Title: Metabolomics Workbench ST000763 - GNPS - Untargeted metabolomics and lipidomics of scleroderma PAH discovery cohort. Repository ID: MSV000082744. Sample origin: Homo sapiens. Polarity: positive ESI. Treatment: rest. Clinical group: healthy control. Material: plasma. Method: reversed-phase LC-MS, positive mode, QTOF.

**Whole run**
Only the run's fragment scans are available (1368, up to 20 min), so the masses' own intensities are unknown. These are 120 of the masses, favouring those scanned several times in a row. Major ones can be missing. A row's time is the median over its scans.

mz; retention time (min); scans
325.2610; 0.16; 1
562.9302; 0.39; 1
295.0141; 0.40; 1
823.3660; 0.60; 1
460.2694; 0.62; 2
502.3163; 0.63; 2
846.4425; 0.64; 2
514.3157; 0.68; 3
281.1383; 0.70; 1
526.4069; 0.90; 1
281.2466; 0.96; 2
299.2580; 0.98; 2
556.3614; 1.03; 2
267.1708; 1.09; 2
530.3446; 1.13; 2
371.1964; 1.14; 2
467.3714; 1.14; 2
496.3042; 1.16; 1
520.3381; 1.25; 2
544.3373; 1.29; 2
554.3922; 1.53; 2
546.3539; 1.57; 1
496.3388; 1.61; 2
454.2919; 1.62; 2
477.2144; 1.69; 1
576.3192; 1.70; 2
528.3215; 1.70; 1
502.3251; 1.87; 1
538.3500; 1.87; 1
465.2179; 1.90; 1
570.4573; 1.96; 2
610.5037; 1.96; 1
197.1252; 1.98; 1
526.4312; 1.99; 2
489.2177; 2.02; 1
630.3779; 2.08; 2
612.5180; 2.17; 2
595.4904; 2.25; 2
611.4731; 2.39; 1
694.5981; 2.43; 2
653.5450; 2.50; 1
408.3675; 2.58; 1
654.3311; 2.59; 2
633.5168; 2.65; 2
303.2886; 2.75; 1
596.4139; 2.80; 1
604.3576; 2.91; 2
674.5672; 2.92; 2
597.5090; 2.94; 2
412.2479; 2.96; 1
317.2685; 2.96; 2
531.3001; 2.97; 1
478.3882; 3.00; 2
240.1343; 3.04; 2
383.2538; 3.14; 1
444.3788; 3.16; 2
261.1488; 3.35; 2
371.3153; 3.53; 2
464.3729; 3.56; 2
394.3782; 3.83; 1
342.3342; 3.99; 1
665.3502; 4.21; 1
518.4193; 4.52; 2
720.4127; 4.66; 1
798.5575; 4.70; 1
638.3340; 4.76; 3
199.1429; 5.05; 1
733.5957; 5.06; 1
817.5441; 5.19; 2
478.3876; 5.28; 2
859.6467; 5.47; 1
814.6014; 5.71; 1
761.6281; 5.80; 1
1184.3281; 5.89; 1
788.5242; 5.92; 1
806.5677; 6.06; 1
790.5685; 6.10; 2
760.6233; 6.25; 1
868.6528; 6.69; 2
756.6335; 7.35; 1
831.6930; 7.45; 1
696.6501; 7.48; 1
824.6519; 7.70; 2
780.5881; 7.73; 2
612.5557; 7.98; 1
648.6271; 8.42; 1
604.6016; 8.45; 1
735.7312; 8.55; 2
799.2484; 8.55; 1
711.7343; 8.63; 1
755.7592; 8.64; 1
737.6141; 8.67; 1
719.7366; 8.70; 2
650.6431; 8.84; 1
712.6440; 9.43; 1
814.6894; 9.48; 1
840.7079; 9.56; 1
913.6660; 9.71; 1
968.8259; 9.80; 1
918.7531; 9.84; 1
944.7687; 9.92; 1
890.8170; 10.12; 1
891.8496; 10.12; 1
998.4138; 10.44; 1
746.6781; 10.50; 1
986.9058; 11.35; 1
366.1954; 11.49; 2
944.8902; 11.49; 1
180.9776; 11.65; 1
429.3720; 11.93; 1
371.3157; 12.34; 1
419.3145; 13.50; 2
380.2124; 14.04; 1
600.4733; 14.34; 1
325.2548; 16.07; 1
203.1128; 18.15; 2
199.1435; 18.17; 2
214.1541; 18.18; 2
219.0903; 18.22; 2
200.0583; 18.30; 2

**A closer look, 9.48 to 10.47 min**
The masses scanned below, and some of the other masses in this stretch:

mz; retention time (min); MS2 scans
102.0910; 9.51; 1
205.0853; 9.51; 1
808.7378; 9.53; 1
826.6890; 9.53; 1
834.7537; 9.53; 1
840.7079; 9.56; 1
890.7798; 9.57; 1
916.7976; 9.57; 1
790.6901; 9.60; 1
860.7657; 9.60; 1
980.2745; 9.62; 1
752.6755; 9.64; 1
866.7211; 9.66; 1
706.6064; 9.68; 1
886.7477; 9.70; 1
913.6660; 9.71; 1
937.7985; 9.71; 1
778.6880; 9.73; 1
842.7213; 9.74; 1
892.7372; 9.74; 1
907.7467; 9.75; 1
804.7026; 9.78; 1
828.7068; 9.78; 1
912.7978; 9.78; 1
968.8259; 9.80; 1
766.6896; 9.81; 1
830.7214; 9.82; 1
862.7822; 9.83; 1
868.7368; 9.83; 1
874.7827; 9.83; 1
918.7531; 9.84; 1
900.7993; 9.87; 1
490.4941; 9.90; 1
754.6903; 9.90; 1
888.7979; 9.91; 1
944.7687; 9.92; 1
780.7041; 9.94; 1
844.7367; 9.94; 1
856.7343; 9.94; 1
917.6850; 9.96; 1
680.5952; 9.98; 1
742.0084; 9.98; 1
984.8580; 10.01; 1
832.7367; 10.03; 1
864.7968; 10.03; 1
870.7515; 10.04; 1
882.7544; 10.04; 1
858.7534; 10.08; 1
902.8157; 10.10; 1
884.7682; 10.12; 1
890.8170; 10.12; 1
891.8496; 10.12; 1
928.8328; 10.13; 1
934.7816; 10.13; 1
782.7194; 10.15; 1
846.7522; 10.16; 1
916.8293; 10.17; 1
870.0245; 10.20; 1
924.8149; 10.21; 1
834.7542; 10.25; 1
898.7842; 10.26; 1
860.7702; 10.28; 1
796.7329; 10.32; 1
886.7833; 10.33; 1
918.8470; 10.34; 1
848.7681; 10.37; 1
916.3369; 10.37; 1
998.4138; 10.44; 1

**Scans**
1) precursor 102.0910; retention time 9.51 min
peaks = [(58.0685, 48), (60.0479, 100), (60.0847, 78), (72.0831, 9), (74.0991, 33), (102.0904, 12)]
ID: Tentative composition C5H12NO+.

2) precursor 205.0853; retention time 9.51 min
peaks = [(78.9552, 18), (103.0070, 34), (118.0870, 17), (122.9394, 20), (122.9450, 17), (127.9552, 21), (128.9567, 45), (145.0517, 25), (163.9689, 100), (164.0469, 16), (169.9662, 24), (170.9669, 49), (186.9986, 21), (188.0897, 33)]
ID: Reads as inorganic or metal-containing ion. (p = 0.80)

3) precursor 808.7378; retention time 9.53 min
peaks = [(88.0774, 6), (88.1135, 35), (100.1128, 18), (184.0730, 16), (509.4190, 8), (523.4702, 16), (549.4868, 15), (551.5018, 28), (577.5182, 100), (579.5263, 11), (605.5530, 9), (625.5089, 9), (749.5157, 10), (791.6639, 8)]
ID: Likely formula C50H94O6 ([M+NH4]+, ion C50H98NO6+). (p = 0.93).
Fragment ions: m/z 605.5530 C39H73O4+; m/z 577.5182 C37H69O4+; m/z 551.5018 C35H67O4+; m/z 549.4868 C35H65O4+; m/z 523.4702 C33H63O4+; m/z 509.4190 C31H57O5+

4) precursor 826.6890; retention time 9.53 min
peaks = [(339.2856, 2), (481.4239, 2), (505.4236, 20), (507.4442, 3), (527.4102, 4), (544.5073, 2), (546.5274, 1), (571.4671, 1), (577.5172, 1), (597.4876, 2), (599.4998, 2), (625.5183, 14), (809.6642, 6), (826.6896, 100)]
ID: Level 3: TG 49:6 | C52H88O6 | [M+NH4]+.
Fragment ions: m/z 826.6896 C52H92NO6+ precursor; m/z 809.6642 C52H89O6+ loss of NH3; m/z 625.5183 C41H69O4+; m/z 597.4876 C39H65O4+; m/z 577.5172 C37H69O4+; m/z 546.5274 C36H68NO2+; m/z 544.5073 C36H66NO2+; m/z 527.4102 C34H55O4+; m/z 505.4236 C32H57O4+; m/z 481.4239 C30H57O4+

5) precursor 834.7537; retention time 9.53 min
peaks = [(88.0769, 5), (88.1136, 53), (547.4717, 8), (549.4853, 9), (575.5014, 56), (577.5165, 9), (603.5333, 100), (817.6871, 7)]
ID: Ion formula C52H100NO6+; adduct and structure open. (p = 0.92).
Fragment ions: m/z 603.5333 C39H71O4+; m/z 577.5165 C37H69O4+; m/z 575.5014 C37H67O4+; m/z 549.4853 C35H65O4+; m/z 547.4717 C35H63O4+

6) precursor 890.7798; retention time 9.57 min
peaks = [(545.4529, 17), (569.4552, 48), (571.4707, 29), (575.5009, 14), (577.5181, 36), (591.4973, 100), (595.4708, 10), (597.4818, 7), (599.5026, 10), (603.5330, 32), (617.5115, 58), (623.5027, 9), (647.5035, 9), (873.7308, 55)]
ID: Likely formula C55H100O7 ([M+NH4]+, ion C55H104NO7+). (p = 0.99).
Fragment ions: m/z 617.5115 C39H69O5+; m/z 603.5330 C39H71O4+; m/z 591.4973 C37H67O5+; m/z 577.5181 C37H69O4+; m/z 575.5009 C37H67O4+

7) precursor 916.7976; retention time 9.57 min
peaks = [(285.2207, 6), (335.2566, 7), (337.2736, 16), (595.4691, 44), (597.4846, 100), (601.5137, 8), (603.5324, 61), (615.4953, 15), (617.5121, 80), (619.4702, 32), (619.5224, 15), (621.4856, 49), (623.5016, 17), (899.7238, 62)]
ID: Ion formula C57H106NO7+; adduct and structure open.

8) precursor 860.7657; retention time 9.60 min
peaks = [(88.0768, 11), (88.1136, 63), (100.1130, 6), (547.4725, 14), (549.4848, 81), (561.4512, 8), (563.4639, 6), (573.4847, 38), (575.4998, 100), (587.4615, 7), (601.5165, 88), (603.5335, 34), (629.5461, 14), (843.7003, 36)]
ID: Ion formula C54H102NO6+; adduct and structure open. A better scan would help confirm this.

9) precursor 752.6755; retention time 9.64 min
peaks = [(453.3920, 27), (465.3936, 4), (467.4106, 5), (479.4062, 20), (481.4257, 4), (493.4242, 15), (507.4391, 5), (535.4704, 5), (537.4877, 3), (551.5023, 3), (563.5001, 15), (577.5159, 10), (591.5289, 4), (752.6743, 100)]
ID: [M+NH4]+ of TG 43:1, C46H86O6 (rule-based lipid annotation).
Fragment ions: m/z 752.6743 C46H90NO6+ precursor; m/z 551.5023 C35H67O4+; m/z 537.4877 C34H65O4+; m/z 535.4704 C34H63O4+; m/z 507.4391 C32H59O4+; m/z 493.4242 C31H57O4+; m/z 481.4257 C30H57O4+; m/z 467.4106 C29H55O4+; m/z 465.3936 C29H53O4+; m/z 453.3920 C28H53O4+

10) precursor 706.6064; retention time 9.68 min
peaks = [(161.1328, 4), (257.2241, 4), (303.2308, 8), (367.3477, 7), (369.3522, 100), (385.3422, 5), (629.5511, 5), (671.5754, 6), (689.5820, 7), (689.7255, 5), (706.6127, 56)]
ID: [M+NH4]+ of CE 20:4;O, C47H76O3. (p = 0.93).
Fragment ions: m/z 706.6127 C47H80NO3+ precursor; m/z 671.5754 C47H75O2+ loss of H2O + NH3; m/z 369.3522 C27H45+; m/z 303.2308 C20H31O2+; m/z 161.1328 C12H17+

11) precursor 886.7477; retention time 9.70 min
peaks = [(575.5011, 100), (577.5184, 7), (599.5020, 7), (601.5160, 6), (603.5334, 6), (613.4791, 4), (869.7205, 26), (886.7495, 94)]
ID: Tentative composition C55H100NO7+.
Fragment ions: m/z 886.7495 C55H100NO7+ precursor; m/z 869.7205 C55H97O7+ loss of NH3; m/z 603.5334 C39H71O4+; m/z 599.5020 C39H67O4+; m/z 577.5184 C37H69O4+; m/z 575.5011 C37H67O4+

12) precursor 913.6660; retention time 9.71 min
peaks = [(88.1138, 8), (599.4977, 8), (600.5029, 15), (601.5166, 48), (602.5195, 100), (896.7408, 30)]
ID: Tentative composition C57H94KO6+.
Fragment ions: m/z 602.5195 C41H71K+•; m/z 601.5166 C39H69O4+; m/z 600.5029 C41H69K+•; m/z 599.4977 C41H68K+

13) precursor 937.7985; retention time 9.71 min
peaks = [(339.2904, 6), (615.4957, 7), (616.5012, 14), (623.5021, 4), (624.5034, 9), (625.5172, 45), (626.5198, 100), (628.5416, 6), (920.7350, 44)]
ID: Tentative composition C60H106NO6+. The selected precursor is its M+1 isotope peak.

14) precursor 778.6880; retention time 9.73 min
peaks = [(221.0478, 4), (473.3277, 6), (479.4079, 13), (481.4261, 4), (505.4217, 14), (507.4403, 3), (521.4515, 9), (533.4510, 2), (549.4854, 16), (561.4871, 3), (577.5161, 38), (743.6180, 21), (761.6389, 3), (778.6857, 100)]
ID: triacylglycerol; TG 45:2; C48H88O6; [M+NH4]+. Sum composition; the individual chains are not resolved.
Fragment ions: m/z 778.6857 C48H92NO6+ precursor; m/z 561.4871 C36H65O4+; m/z 549.4854 C35H65O4+; m/z 507.4403 C32H59O4+; m/z 481.4261 C30H57O4+; m/z 479.4079 C30H55O4+

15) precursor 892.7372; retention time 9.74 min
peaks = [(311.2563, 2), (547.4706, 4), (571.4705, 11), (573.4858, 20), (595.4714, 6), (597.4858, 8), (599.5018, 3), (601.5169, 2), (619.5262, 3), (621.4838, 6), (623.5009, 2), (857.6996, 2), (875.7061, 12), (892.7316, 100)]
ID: [M+NH4]+ of TG 54:8, C57H94O6 (rule-based lipid annotation).
Fragment ions: m/z 892.7316 C57H98NO6+ precursor; m/z 857.6996 C57H93O5+ loss of H2O + NH3; m/z 623.5009 C41H67O4+; m/z 601.5169 C39H69O4+; m/z 599.5018 C39H67O4+; m/z 597.4858 C39H65O4+; m/z 595.4714 C39H63O4+; m/z 573.4858 C37H65O4+; m/z 571.4705 C37H63O4+; m/z 547.4706 C35H63O4+

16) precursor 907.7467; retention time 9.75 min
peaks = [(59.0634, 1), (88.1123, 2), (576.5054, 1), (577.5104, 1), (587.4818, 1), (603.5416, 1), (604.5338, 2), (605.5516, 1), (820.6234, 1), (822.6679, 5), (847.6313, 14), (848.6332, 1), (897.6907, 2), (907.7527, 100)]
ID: Tentative composition C57H99N2O6+. This ion alone may not settle the call.

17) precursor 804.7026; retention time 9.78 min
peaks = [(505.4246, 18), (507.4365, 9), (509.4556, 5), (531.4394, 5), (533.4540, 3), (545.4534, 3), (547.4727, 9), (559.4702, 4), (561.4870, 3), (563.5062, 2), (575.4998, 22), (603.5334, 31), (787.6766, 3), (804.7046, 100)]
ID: [M+NH4]+ of TG 47:3, C50H90O6 (rule-based lipid annotation). Only the total of carbons and double bonds is known.
Fragment ions: m/z 804.7046 C50H94NO6+ precursor; m/z 603.5334 C39H71O4+; m/z 563.5062 C36H67O4+; m/z 561.4870 C36H65O4+; m/z 559.4702 C36H63O4+; m/z 547.4727 C35H63O4+; m/z 533.4540 C34H61O4+; m/z 531.4394 C34H59O4+; m/z 509.4556 C32H61O4+; m/z 505.4246 C32H57O4+

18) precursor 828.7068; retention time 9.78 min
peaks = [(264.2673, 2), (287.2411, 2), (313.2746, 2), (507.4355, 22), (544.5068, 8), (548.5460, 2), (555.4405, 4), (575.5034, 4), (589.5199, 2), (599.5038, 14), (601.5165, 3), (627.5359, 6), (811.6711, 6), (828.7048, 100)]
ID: Tentative composition C52H94NO6+. (p = 0.89).
Fragment ions: m/z 828.7048 C52H94NO6+ precursor; m/z 627.5359 C41H71O4+; m/z 601.5165 C39H69O4+; m/z 599.5038 C39H67O4+; m/z 589.5199 C38H69O4+; m/z 575.5034 C37H67O4+; m/z 555.4405 C36H59O4+; m/z 313.2746 C19H37O3+

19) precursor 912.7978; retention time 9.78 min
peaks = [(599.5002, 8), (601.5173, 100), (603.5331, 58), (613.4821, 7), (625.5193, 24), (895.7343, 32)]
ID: triacylglycerol; TG 55:5; C58H102O6; [M+NH4]+. Sum composition; the individual chains are not resolved.
Fragment ions: m/z 625.5193 C41H69O4+; m/z 613.4821 C39H65O5+; m/z 603.5331 C39H71O4+; m/z 601.5173 C39H69O4+

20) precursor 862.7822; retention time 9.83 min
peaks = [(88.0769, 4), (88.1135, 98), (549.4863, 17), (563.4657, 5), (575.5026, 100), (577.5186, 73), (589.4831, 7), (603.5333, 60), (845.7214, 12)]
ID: Ion formula C54H104NO6+; adduct and structure open. (p = 0.98). Class: Glycerolipids.
Fragment ions: m/z 603.5333 C39H71O4+; m/z 577.5186 C37H69O4+; m/z 575.5026 C37H67O4+; m/z 563.4657 C35H63O5+; m/z 549.4863 C35H65O4+

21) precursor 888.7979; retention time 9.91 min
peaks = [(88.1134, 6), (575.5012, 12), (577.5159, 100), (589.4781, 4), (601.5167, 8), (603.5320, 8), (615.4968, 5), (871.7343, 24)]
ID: Ion formula C56H106NO6+; adduct and structure open. A better scan would help confirm this.

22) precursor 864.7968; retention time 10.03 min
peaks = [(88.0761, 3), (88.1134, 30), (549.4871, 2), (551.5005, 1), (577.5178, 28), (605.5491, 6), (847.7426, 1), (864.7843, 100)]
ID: Ion formula C54H106NO6+; adduct and structure open. (p = 0.98).
Fragment ions: m/z 605.5491 C39H73O4+; m/z 577.5178 C37H69O4+; m/z 549.4871 C35H65O4+

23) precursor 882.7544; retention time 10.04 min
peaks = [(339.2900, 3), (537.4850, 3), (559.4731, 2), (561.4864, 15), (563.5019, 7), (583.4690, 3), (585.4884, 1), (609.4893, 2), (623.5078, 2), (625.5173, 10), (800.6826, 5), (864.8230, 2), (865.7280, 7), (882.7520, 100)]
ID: triacylglycerol; TG 53:6; C56H96O6; [M+NH4]+.
Fragment ions: m/z 882.7520 C56H100NO6+ precursor; m/z 865.7280 C56H97O6+ loss of NH3; m/z 625.5173 C41H69O4+; m/z 623.5078 C41H67O4+; m/z 609.4893 C40H65O4+; m/z 585.4884 C38H65O4+; m/z 563.5019 C36H67O4+; m/z 561.4864 C36H65O4+; m/z 559.4731 C36H63O4+; m/z 339.2900 C21H39O3+

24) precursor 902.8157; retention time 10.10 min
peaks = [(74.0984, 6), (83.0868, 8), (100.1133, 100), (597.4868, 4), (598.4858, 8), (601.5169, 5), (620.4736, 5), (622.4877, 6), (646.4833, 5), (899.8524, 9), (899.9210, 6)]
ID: Tentative composition C57H108NO6+. A better scan would help confirm this.

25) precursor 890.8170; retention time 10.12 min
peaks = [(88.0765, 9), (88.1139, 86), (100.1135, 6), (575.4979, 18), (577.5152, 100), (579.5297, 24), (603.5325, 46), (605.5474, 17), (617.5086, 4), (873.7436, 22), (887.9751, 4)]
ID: Ion formula C56H108NO6+; adduct and structure open. A better scan would help confirm this.

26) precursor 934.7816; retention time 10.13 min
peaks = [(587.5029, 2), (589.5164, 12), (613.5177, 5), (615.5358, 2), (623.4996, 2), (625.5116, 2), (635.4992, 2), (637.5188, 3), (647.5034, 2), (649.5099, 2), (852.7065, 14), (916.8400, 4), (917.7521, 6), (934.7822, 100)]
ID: Ion formula C60H104NO6+; adduct and structure open. (p = 0.99). Class: Glycerolipids.
Fragment ions: m/z 934.7822 C60H104NO6+ precursor; m/z 852.7065 C54H94NO6+ loss of C6H10; m/z 649.5099 C42H67NO4+•; m/z 647.5034 C43H67O4+; m/z 637.5188 C42H69O4+; m/z 615.5358 C40H71O4+; m/z 613.5177 C40H69O4+; m/z 589.5164 C38H69O4+; m/z 587.5029 C38H67O4+

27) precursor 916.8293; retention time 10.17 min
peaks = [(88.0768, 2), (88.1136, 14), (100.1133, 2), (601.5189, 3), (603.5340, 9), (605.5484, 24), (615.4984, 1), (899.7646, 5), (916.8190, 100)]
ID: Likely formula C58H106O6 ([M+NH4]+, ion C58H110NO6+). A better scan would help confirm this. (p = 0.92).
Fragment ions: m/z 605.5484 C39H73O4+; m/z 603.5340 C39H71O4+; m/z 601.5189 C39H69O4+

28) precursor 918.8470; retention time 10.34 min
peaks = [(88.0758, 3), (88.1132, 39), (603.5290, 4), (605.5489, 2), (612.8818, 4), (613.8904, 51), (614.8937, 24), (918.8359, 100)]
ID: Tentative composition C58H112NO6+.

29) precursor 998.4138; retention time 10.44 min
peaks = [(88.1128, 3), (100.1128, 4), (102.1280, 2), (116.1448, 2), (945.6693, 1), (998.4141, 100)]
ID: By mass alone: 102.1280 C6H16N+, 100.1128 C6H14N+, 88.1128 C5H14N+. Formula: undetermined. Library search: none.

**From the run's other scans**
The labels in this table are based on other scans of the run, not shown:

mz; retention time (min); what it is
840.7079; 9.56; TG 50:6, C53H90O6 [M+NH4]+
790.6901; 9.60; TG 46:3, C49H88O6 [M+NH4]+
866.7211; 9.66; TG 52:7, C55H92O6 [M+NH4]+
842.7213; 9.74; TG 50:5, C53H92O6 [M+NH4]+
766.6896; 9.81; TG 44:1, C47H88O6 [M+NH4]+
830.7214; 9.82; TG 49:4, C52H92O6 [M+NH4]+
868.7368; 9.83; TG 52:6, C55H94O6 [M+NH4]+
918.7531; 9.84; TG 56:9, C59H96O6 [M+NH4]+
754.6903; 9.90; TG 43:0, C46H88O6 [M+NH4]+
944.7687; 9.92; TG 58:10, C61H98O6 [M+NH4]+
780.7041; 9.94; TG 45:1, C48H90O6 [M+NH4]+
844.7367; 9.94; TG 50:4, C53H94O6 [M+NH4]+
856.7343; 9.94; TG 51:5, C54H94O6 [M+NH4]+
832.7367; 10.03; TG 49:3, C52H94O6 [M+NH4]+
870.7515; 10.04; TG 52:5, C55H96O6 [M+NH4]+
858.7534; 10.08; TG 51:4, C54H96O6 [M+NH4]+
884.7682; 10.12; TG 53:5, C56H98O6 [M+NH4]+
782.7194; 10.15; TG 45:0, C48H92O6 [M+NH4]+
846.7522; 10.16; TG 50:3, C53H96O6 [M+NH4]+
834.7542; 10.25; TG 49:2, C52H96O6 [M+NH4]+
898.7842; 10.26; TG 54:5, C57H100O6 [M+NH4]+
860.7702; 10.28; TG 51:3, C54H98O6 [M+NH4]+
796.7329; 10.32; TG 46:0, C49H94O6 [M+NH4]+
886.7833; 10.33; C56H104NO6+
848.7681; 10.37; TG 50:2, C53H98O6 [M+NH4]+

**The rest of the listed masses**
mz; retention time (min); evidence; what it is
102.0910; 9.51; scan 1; tentatively C5H12NO+
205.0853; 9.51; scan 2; probably an inorganic or metal-containing ion
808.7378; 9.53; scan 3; probably C50H94O6 [M+NH4]+
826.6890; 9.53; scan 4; TG 49:6, C52H88O6 [M+NH4]+
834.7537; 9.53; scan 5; C52H100NO6+
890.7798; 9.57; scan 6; probably C55H100O7 [M+NH4]+
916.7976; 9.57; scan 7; probably C57H106NO7+
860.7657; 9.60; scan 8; probably C54H102NO6+
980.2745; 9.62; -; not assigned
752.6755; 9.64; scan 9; TG 43:1, C46H86O6 [M+NH4]+
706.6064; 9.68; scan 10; CE 20:4;O, C47H76O3 [M+NH4]+
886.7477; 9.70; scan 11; tentatively C55H100NO7+
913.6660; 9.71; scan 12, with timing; probably [M+K]+ of the molecule that gives 892.7372 (TG 54:8)
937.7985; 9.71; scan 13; perhaps an isotope peak of C60H106NO6+
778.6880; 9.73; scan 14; TG 45:2, C48H88O6 [M+NH4]+
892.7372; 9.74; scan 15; TG 54:8, C57H94O6 [M+NH4]+
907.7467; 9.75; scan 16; tentatively C57H99N2O6+
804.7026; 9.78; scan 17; TG 47:3, C50H90O6 [M+NH4]+
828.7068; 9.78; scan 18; tentatively C52H94NO6+
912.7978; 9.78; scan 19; TG 55:5, C58H102O6 [M+NH4]+
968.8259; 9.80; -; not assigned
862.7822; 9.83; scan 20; C54H104NO6+
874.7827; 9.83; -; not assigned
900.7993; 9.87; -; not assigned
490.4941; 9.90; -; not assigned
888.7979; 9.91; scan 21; probably C56H106NO6+
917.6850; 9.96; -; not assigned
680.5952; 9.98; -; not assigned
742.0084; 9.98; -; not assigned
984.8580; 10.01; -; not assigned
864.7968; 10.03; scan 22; C54H106NO6+
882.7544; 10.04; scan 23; TG 53:6, C56H96O6 [M+NH4]+
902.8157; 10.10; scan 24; tentatively C57H108NO6+
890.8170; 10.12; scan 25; probably C56H108NO6+
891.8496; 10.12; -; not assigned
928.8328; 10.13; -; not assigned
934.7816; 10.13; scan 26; C60H104NO6+
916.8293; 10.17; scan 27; probably C58H106O6 [M+NH4]+
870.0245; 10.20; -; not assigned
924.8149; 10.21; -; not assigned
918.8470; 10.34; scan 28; tentatively C58H112NO6+
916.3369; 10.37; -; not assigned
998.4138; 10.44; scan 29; not assigned

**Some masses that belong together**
- At 9.74 min, 2 masses probably come from one molecule, TG 54:8 (C57H94O6): 892.7372 [M+NH4]+ and 913.6660 [M+K]+.